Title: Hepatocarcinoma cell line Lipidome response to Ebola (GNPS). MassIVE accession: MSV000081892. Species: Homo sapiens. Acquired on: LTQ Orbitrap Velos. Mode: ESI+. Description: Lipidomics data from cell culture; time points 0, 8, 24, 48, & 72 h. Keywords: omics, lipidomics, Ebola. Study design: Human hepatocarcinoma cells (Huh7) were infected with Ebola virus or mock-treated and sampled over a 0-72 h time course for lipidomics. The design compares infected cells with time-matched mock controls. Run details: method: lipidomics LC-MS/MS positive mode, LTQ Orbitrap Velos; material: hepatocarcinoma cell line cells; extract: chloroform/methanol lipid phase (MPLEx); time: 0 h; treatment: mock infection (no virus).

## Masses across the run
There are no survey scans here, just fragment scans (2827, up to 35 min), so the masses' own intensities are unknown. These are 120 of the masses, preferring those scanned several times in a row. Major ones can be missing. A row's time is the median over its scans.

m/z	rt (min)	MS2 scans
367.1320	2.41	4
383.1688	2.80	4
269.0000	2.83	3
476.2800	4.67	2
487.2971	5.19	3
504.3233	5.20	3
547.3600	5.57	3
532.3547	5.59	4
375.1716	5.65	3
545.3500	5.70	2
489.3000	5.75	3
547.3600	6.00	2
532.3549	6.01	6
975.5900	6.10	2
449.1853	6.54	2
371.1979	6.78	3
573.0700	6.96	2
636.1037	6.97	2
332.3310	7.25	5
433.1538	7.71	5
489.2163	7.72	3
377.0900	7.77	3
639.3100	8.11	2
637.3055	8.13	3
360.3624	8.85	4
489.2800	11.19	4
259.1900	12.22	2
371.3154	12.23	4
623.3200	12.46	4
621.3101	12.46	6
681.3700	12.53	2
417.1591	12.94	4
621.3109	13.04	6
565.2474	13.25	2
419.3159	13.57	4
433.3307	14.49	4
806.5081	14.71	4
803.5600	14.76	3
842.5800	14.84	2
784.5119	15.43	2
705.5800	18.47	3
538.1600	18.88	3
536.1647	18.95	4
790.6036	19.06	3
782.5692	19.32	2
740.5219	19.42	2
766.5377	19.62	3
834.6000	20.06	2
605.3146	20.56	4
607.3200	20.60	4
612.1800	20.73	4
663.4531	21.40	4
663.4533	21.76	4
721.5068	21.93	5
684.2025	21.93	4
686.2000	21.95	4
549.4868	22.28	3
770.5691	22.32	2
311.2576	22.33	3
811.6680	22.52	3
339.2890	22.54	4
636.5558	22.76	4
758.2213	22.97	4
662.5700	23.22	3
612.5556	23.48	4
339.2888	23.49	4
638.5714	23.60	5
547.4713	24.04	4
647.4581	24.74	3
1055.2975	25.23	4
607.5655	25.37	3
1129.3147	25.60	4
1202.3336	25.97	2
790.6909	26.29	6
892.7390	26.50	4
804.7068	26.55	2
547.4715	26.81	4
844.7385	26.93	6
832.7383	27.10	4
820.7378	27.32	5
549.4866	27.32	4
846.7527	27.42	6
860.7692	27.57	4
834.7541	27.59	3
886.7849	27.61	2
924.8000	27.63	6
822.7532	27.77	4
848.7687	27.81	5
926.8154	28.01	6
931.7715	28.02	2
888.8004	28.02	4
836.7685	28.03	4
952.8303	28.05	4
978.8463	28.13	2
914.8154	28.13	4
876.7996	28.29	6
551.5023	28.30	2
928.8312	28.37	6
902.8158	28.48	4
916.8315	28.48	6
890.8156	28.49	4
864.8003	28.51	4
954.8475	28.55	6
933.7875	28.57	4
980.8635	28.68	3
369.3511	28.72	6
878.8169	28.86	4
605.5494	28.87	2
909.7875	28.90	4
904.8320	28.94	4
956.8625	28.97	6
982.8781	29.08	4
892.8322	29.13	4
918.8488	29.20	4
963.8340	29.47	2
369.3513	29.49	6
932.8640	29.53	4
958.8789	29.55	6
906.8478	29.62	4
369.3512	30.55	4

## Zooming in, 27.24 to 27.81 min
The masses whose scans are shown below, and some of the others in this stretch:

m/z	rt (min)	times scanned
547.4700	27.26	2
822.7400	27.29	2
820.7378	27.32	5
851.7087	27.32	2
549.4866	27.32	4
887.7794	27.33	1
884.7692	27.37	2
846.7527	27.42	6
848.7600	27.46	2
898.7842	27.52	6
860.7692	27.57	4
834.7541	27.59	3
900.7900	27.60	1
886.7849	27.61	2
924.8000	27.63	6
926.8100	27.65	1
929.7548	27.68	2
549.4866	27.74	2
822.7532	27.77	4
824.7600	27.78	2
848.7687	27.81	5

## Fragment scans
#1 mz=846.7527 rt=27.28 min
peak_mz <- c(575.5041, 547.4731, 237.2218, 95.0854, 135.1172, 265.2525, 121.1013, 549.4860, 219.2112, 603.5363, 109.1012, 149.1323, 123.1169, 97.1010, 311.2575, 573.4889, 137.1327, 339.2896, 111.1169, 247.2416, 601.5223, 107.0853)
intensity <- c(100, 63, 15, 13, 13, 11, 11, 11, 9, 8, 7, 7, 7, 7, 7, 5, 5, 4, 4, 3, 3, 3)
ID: [M+NH4]+ of TG 50:3, C53H96O6 (rule-based lipid annotation). Only the total of carbons and double bonds is known.
Peak assignments: 95.0854 C7H11+; 97.1010 C7H13+; 109.1012 C8H13+; 121.1013 C9H13+; 123.1169 C9H15+; 135.1172 C10H15+; 137.1327 C10H17+; 149.1323 C11H17+; 219.2112 C16H27+; 237.2218 C16H29O+; 265.2525 C18H33O+; 311.2575 C19H35O3+; 339.2896 C21H39O3+; 547.4731 C35H63O4+; 573.4889 C37H65O4+; 575.5041 C37H67O4+; 603.5363 C39H71O4+

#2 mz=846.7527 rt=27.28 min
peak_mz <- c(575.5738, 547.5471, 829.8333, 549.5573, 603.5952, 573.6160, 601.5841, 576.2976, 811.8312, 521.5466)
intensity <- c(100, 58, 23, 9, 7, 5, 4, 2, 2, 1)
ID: Tentative composition C53H100NO6+. This scan alone may not settle the call.

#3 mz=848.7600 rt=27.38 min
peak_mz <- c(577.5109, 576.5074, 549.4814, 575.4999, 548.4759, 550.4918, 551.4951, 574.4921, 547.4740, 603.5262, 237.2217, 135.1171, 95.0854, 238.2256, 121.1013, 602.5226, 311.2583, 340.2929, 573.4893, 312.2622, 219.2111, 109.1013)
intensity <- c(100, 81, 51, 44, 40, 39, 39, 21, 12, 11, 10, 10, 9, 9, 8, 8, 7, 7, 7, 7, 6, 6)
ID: Tentative composition C53H100NO6+. The selected precursor is its M+2 isotope peak.

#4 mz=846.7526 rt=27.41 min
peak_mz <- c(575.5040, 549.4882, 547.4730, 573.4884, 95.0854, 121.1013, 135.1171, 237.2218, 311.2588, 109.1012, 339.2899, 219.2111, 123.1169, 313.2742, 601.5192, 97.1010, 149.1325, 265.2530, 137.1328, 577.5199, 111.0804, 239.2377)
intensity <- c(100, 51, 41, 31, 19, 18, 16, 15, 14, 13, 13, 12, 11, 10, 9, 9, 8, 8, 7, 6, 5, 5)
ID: Level 3: TG 50:3 | C53H96O6 | [M+NH4]+. Sum composition; the individual chains are not resolved.
Peak assignments: 95.0854 C7H11+; 97.1010 C7H13+; 109.1012 C8H13+; 111.0804 C7H11O+; 121.1013 C9H13+; 123.1169 C9H15+; 135.1171 C10H15+; 137.1328 C10H17+; 149.1325 C11H17+; 219.2111 C16H27+; 237.2218 C16H29O+; 239.2377 C16H31O+; 265.2530 C18H33O+; 311.2588 C19H35O3+; 313.2742 C19H37O3+; 339.2899 C21H39O3+; 547.4730 C35H63O4+; 549.4882 C35H65O4+; 573.4884 C37H65O4+; 575.5040 C37H67O4+; 577.5199 C37H69O4+; 601.5192 C39H69O4+

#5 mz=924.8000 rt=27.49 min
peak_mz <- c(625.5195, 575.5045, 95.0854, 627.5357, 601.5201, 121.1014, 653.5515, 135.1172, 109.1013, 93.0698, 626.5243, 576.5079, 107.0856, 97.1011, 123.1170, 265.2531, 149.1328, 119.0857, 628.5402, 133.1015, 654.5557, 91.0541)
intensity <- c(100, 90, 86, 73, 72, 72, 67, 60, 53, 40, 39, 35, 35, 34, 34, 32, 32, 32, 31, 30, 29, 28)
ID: Level 3: TG 56:6 | C59H102O6 | [M+NH4]+.
Peak assignments: 91.0541 C7H7+; 93.0698 C7H9+; 95.0854 C7H11+; 97.1011 C7H13+; 107.0856 C8H11+; 109.1013 C8H13+; 119.0857 C9H11+; 121.1014 C9H13+; 123.1170 C9H15+; 133.1015 C10H13+; 135.1172 C10H15+; 149.1328 C11H17+; 265.2531 C18H33O+; 575.5045 C37H67O4+; 601.5201 C39H69O4+; 625.5195 C41H69O4+; 627.5357 C41H71O4+; 653.5515 C43H73O4+

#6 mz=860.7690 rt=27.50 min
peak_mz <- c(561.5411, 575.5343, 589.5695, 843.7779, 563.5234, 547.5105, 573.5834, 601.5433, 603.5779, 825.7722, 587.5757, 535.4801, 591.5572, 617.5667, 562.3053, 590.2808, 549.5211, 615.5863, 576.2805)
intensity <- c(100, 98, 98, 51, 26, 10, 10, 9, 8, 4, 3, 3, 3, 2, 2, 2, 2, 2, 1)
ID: Tentative composition C54H102NO6+.

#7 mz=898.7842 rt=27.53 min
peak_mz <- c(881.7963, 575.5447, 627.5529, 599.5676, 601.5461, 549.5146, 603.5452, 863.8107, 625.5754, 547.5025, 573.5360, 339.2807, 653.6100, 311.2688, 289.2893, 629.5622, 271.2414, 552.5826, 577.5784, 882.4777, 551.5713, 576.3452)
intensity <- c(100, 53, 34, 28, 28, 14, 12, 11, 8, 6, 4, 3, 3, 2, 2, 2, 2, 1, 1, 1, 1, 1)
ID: Tentative composition C57H104NO6+.

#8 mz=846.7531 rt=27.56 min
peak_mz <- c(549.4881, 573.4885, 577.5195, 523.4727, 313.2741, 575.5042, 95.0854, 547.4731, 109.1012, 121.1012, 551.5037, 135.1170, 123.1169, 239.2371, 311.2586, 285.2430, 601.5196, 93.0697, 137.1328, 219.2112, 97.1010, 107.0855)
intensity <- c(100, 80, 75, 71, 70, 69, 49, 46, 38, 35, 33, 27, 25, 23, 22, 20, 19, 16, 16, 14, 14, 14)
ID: Level 3: TG 50:3 | C53H96O6 | [M+NH4]+.
Peak assignments: 93.0697 C7H9+; 95.0854 C7H11+; 97.1010 C7H13+; 107.0855 C8H11+; 109.1012 C8H13+; 121.1012 C9H13+; 123.1169 C9H15+; 135.1170 C10H15+; 137.1328 C10H17+; 219.2112 C16H27+; 239.2371 C16H31O+; 285.2430 C17H33O3+; 311.2586 C19H35O3+; 313.2741 C19H37O3+; 523.4727 C33H63O4+; 547.4731 C35H63O4+; 549.4881 C35H65O4+; 551.5037 C35H67O4+; 573.4885 C37H65O4+; 575.5042 C37H67O4+; 577.5195 C37H69O4+; 601.5196 C39H69O4+

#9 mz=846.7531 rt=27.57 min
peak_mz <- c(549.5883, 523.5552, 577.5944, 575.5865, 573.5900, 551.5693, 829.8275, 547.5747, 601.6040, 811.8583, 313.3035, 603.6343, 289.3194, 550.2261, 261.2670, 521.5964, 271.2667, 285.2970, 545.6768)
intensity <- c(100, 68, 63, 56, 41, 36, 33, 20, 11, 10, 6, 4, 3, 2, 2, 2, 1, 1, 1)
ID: Tentative composition C53H100NO6+.

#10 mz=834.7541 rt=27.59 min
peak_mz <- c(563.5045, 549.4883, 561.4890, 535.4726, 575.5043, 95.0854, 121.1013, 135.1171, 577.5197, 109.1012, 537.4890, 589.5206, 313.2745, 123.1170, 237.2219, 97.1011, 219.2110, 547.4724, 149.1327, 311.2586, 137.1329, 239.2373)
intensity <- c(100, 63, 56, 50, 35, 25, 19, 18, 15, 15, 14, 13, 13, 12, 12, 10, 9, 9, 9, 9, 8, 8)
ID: [M+NH4]+ of TG 49:2, C52H96O6 (rule-based lipid annotation).
Peak assignments: 95.0854 C7H11+; 97.1011 C7H13+; 109.1012 C8H13+; 121.1013 C9H13+; 123.1170 C9H15+; 135.1171 C10H15+; 137.1329 C10H17+; 149.1327 C11H17+; 219.2110 C16H27+; 237.2219 C16H29O+; 239.2373 C16H31O+; 311.2586 C19H35O3+; 313.2745 C19H37O3+; 535.4726 C34H63O4+; 537.4890 C34H65O4+; 547.4724 C35H63O4+; 549.4883 C35H65O4+; 561.4890 C36H65O4+; 563.5045 C36H67O4+; 575.5043 C37H67O4+; 577.5197 C37H69O4+; 589.5206 C38H69O4+

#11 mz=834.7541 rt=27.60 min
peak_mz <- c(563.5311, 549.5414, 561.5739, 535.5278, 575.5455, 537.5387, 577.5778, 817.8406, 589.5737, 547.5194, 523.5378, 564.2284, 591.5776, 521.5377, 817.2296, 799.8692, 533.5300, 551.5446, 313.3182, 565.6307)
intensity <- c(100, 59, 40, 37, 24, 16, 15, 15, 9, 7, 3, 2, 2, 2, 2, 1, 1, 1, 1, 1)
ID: Tentative composition C52H100NO6+.

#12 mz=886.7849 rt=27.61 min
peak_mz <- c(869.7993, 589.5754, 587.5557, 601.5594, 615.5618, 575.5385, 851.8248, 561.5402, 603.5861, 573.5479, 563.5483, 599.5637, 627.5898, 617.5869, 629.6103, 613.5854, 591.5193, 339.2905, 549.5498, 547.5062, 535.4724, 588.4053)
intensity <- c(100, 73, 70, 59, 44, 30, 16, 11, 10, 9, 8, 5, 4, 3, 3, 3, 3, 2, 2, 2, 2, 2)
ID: Tentative composition C56H104NO6+.

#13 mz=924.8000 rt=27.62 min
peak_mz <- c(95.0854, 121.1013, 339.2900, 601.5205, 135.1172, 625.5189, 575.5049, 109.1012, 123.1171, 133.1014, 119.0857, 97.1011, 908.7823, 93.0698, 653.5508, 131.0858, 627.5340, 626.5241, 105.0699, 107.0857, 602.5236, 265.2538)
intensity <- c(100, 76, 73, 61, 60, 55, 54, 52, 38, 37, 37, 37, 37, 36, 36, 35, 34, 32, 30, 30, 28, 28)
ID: The ion is C59H106NO6+.
Peak assignments: 93.0698 C7H9+; 95.0854 C7H11+; 97.1011 C7H13+; 105.0699 C8H9+; 107.0857 C8H11+; 109.1012 C8H13+; 119.0857 C9H11+; 121.1013 C9H13+; 123.1171 C9H15+; 131.0858 C10H11+; 133.1014 C10H13+; 135.1172 C10H15+; 265.2538 C18H33O+; 339.2900 C21H39O3+; 575.5049 C37H67O4+; 601.5205 C39H69O4+; 625.5189 C41H69O4+; 627.5340 C41H71O4+; 653.5508 C43H73O4+; 908.7823 C59H104O6+•

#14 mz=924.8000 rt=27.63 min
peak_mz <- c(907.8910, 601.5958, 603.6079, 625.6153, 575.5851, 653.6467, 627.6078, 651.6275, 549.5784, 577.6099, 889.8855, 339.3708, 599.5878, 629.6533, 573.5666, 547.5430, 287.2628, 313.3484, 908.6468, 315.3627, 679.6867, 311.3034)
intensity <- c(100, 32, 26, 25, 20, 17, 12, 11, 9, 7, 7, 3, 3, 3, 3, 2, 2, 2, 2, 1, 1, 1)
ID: Tentative composition C59H106NO6+.

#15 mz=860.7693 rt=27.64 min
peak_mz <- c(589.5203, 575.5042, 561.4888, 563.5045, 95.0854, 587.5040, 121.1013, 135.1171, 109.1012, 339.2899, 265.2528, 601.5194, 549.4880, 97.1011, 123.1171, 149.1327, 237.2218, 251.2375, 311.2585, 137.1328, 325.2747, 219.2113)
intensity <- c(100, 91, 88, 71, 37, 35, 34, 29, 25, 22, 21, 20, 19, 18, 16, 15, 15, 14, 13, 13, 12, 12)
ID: Lipid: TG 51:3 (C54H98O6, [M+NH4]+). Sum composition; the individual chains are not resolved.
Peak assignments: 95.0854 C7H11+; 97.1011 C7H13+; 109.1012 C8H13+; 121.1013 C9H13+; 123.1171 C9H15+; 135.1171 C10H15+; 137.1328 C10H17+; 149.1327 C11H17+; 219.2113 C16H27+; 237.2218 C16H29O+; 251.2375 C17H31O+; 265.2528 C18H33O+; 311.2585 C19H35O3+; 325.2747 C20H37O3+; 339.2899 C21H39O3+; 549.4880 C35H65O4+; 561.4888 C36H65O4+; 563.5045 C36H67O4+; 575.5042 C37H67O4+; 587.5040 C38H67O4+; 589.5203 C38H69O4+; 601.5194 C39H69O4+

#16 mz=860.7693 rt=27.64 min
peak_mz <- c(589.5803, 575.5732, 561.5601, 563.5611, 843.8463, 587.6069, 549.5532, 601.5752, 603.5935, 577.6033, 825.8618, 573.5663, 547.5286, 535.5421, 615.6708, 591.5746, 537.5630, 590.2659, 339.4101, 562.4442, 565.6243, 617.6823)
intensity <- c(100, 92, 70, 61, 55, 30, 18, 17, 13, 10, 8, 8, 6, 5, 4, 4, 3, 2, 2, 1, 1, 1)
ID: Tentative composition C54H102NO6+.

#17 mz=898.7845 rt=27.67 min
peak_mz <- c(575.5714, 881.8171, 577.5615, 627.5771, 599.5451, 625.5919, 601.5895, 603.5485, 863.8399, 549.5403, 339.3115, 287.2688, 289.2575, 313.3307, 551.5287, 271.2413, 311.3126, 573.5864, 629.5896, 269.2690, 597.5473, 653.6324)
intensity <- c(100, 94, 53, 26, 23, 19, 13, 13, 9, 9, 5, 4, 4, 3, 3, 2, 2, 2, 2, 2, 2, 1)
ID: Tentative composition C57H104NO6+.

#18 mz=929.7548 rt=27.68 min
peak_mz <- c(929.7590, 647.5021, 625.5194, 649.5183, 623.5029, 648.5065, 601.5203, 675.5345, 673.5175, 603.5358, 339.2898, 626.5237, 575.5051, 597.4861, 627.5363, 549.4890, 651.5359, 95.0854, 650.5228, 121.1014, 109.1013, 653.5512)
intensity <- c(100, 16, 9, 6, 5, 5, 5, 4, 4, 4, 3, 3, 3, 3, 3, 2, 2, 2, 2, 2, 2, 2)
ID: Comes out with scan 5, and the two masses fit one molecule, C59H102O6, as [M+NH4]+ there and [M+Na]+ here. So this ion is probably C59H102NaO6+.
Peak assignments: 95.0854 C7H11+; 109.1013 C8H13+; 121.1014 C9H13+; 339.2898 C21H39O3+; 549.4890 C35H65O4+; 575.5051 C37H67O4+; 601.5203 C39H69O4+; 603.5358 C39H71O4+; 627.5363 C41H71O4+; 651.5359 C43H71O4+; 673.5175 C43H70NaO4+; 929.7590 C59H102NaO6+ (precursor)

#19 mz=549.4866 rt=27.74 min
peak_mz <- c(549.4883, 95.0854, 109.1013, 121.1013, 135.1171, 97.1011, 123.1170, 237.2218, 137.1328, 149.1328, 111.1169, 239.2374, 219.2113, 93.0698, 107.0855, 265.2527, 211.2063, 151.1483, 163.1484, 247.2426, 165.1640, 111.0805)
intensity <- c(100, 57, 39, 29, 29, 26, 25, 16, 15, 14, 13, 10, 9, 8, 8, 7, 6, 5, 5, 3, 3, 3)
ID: The ion is C35H65O4+.
Peak assignments: 93.0698 C7H9+; 95.0854 C7H11+; 97.1011 C7H13+; 107.0855 C8H11+; 109.1013 C8H13+; 111.0805 C7H11O+; 111.1169 C8H15+; 121.1013 C9H13+; 123.1170 C9H15+; 135.1171 C10H15+; 137.1328 C10H17+; 149.1328 C11H17+; 151.1483 C11H19+; 163.1484 C12H19+; 165.1640 C12H21+; 211.2063 C14H27O+; 219.2113 C16H27+; 237.2218 C16H29O+; 239.2374 C16H31O+; 247.2426 C18H31+; 265.2527 C18H33O+; 549.4883 C35H65O4+ (precursor)

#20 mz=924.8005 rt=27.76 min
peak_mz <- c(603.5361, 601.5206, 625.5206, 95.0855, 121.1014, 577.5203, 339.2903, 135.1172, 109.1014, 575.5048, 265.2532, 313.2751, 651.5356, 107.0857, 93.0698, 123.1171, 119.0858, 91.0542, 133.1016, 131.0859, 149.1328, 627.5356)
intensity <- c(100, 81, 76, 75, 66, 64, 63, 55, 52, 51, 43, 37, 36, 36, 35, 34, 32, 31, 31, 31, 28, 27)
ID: Level 3: TG 56:6 | C59H102O6 | [M+NH4]+. Only the total of carbons and double bonds is known.
Peak assignments: 91.0542 C7H7+; 93.0698 C7H9+; 95.0855 C7H11+; 107.0857 C8H11+; 109.1014 C8H13+; 119.0858 C9H11+; 121.1014 C9H13+; 123.1171 C9H15+; 131.0859 C10H11+; 133.1016 C10H13+; 135.1172 C10H15+; 149.1328 C11H17+; 265.2532 C18H33O+; 313.2751 C19H37O3+; 339.2903 C21H39O3+; 575.5048 C37H67O4+; 577.5203 C37H69O4+; 601.5206 C39H69O4+; 603.5361 C39H71O4+; 625.5206 C41H69O4+; 627.5356 C41H71O4+; 651.5356 C43H71O4+

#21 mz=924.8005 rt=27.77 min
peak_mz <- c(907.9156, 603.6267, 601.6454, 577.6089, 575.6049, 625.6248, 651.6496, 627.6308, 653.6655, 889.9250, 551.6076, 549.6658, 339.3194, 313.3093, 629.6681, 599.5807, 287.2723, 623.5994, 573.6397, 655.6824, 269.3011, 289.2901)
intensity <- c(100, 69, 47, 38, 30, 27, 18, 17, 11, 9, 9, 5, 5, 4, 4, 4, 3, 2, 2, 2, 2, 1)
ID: Tentative composition C59H106NO6+. This scan alone may not settle the call.

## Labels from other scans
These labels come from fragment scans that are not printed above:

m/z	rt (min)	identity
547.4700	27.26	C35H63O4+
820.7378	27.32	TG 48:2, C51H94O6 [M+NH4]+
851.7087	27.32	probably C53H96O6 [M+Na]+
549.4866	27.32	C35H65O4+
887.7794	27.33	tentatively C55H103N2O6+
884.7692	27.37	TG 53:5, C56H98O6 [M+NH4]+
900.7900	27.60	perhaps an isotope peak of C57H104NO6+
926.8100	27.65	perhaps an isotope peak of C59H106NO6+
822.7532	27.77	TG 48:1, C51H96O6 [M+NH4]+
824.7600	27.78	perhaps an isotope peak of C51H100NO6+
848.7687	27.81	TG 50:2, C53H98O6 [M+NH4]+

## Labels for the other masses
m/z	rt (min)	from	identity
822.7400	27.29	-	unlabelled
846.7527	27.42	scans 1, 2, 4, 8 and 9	TG 50:3, C53H96O6 [M+NH4]+
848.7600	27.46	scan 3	perhaps an isotope peak of C53H100NO6+
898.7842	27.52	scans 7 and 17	tentatively C57H104NO6+
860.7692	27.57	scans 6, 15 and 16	TG 51:3, C54H98O6 [M+NH4]+
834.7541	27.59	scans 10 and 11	TG 49:2, C52H96O6 [M+NH4]+
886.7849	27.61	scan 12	tentatively C56H104NO6+
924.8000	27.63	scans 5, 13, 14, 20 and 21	TG 56:6, C59H102O6 [M+NH4]+
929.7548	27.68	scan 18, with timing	probably [M+Na]+ of the molecule that gives 924.8000 (TG 56:6)
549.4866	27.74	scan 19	C35H65O4+

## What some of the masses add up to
- At 27.63 min, 2 masses probably come from one molecule, TG 56:6 (C59H102O6): 924.8000 [M+NH4]+ and 929.7548 [M+Na]+.